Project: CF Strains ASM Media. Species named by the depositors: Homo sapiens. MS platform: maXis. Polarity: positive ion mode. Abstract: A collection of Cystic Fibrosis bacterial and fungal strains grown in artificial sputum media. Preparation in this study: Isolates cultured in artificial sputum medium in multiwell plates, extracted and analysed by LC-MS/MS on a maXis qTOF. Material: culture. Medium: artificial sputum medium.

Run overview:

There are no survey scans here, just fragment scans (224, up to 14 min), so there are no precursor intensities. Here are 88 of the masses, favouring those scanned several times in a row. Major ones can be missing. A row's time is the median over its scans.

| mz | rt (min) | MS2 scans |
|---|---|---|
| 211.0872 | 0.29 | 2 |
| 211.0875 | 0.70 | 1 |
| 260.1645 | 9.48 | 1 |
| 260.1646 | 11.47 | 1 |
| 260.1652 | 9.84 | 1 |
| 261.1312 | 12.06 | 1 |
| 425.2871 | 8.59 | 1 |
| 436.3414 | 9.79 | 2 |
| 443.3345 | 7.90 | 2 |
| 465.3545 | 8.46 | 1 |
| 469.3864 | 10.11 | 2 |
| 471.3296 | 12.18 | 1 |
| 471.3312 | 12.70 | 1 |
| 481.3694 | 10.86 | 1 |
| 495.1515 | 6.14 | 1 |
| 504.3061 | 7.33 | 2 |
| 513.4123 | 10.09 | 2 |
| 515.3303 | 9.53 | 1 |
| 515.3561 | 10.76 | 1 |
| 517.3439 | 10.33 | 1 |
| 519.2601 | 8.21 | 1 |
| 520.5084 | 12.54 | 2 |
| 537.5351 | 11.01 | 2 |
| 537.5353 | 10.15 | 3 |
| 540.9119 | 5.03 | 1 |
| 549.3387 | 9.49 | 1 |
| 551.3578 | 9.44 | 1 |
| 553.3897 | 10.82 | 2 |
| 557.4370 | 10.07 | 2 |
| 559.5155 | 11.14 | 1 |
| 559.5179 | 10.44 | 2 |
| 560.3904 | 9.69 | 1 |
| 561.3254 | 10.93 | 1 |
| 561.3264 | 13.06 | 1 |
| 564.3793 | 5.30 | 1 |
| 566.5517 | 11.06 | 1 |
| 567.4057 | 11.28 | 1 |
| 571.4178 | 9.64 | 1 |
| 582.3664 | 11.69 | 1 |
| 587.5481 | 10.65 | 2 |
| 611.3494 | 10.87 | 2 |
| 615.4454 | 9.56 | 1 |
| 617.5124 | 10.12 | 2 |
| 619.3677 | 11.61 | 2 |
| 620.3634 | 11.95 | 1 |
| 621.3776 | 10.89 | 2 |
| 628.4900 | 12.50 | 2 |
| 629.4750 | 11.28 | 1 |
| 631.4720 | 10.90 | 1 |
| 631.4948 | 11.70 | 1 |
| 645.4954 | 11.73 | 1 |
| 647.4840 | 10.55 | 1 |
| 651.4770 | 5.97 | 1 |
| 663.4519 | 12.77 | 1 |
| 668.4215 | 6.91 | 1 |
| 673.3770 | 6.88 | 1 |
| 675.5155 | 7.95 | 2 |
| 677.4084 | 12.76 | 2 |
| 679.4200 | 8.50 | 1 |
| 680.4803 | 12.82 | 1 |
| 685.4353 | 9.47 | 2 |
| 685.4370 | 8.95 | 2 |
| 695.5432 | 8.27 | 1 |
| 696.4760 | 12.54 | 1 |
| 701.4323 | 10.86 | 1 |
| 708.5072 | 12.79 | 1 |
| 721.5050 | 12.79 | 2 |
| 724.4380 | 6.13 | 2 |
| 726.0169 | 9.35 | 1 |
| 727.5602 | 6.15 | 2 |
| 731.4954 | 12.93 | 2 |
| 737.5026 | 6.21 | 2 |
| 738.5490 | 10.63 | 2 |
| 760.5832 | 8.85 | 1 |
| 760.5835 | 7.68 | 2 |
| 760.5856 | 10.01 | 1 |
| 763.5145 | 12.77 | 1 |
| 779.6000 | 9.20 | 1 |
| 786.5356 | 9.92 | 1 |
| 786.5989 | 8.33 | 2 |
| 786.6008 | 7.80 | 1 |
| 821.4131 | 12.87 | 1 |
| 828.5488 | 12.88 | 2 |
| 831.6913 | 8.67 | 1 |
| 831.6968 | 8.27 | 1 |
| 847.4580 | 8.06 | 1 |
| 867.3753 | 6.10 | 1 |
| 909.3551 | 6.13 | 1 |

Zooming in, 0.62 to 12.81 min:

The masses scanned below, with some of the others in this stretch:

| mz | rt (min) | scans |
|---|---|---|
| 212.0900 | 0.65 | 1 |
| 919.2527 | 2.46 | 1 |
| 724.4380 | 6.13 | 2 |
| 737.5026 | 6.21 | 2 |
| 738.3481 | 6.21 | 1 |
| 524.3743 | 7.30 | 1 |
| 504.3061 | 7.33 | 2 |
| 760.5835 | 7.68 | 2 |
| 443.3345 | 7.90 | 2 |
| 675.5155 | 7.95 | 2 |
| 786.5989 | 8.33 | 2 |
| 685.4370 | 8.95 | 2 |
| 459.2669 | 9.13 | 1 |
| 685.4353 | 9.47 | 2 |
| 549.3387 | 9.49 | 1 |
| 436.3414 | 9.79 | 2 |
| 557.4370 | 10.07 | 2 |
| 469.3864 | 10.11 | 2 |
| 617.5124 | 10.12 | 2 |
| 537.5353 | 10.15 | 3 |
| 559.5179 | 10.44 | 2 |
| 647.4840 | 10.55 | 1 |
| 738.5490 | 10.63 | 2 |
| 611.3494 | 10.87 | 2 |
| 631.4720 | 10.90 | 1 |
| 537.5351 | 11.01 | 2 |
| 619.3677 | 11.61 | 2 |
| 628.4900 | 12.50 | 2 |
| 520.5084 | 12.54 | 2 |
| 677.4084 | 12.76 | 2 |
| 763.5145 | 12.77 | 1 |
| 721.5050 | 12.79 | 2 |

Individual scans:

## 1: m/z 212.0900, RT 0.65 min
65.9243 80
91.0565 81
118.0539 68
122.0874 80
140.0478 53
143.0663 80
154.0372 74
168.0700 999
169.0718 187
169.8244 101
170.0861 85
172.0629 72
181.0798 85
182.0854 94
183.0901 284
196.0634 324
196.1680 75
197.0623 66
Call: Tentative composition C13H11N2O+. What was isolated is the M+1 isotope of that ion.

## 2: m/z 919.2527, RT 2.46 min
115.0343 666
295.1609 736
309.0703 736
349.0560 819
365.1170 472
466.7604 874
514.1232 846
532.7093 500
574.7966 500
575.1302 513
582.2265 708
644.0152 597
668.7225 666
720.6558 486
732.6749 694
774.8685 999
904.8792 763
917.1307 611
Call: Tentative composition C42H47O23+. Much of the strong signal is not assigned to this ion.

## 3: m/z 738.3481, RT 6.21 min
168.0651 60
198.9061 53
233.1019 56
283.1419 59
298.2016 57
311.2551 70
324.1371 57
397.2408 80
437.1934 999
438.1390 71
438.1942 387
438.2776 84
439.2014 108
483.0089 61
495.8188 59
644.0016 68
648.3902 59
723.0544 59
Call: Candidate ion formulas, none certain: C40H52NO12+ 0.22.

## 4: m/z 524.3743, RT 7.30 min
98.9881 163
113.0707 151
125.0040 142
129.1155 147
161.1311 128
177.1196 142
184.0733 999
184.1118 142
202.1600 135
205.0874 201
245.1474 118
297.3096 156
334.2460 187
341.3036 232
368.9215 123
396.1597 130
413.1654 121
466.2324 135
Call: Tentative composition C26H55NO7P+.
Peak formulas, by exact mass: 184.0733 C5H15NO4P+ | 184.1118 C13H14N+ | 202.1600 C14H20N+ | 205.0874 C12H13O3+ | 341.3036 C21H41O3+ (C5H14NO4P lost)

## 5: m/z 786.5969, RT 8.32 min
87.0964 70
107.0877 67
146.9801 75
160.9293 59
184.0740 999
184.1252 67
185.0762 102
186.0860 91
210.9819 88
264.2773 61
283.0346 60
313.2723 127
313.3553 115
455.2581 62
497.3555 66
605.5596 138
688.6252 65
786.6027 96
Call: Tentative composition C44H85NO8P+.
Peak formulas, by exact mass: 184.0740 C5H15NO4P+ | 283.0346 C12H12O6P+ | 313.2723 C19H37O3+ | 605.5596 C36H78O4P+ (C8H7NO4 lost) | 688.6252 C44H82NO4+ (H3PO4 lost) | 786.6027 precursor

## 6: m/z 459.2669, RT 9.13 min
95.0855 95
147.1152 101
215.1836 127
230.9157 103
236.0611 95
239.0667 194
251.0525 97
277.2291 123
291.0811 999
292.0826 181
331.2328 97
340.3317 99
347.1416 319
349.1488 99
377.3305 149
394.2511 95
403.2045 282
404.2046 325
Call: Precursor loses C4H8 to 403.2045. Low-mass fragments fit 95.0855 C7H11+.

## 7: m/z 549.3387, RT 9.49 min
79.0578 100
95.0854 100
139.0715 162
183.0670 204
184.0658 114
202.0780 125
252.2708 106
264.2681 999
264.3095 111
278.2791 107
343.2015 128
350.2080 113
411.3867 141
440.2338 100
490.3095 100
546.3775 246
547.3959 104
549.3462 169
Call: Low-mass fragments fit 95.0854 C7H11+.

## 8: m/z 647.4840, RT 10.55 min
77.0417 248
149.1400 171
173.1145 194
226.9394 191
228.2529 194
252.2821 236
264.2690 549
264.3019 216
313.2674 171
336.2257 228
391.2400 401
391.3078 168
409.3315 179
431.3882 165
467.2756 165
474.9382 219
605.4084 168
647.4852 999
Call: Low-mass fragments fit 149.1400 C5H17N4O+.

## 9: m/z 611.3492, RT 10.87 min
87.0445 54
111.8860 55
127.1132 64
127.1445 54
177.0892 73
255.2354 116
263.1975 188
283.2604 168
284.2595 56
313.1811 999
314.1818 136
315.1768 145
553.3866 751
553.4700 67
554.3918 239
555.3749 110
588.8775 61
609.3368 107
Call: Low-mass fragments fit 127.1132 C8H15O+, 87.0445 C4H7O2+.

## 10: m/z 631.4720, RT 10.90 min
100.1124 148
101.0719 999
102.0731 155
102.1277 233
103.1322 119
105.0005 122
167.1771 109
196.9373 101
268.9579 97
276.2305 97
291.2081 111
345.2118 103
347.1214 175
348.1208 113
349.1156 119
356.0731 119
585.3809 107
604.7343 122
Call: Low-mass fragments fit 102.1277 C6H16N+, 101.0719 C4H9N2O+, 100.1124 C6H14N+.

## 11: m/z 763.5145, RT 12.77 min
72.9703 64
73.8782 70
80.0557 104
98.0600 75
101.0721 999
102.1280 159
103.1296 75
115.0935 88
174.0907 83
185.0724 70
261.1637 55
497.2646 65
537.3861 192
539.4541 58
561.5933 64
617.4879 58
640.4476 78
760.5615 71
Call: Low-mass fragments fit 102.1280 C6H16N+, 101.0721 C4H9N2O+.

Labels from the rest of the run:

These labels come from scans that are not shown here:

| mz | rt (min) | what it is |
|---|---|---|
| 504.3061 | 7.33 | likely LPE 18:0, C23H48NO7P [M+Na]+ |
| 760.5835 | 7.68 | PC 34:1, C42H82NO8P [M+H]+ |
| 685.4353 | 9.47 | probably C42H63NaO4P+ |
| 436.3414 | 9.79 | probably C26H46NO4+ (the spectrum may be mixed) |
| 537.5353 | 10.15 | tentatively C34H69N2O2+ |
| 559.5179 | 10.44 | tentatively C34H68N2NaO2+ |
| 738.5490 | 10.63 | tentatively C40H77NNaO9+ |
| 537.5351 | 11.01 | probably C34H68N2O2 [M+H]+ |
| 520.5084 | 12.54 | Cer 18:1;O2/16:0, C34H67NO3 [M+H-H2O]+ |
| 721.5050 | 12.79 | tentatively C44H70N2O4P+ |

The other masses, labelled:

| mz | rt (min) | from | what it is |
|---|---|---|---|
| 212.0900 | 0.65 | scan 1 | perhaps an isotope peak of C13H11N2O+ |
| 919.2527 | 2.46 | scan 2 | tentatively C42H47O23+ (the spectrum may be mixed) |
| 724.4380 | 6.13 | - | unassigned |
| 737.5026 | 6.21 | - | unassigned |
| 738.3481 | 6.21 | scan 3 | unassigned |
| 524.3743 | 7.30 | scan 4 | tentatively C26H55NO7P+ |
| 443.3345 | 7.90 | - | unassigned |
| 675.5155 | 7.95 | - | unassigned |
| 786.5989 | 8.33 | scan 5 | tentatively C44H85NO8P+ |
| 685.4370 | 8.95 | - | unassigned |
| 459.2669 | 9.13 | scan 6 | unassigned |
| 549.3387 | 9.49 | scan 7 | unassigned |
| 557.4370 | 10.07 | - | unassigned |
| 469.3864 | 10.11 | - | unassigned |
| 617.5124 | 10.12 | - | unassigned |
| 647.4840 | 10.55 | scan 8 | unassigned |
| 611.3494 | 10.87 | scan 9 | unassigned |
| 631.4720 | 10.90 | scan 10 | unassigned |
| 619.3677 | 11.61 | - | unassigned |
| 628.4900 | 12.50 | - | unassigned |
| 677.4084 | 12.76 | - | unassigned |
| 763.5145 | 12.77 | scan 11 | unassigned |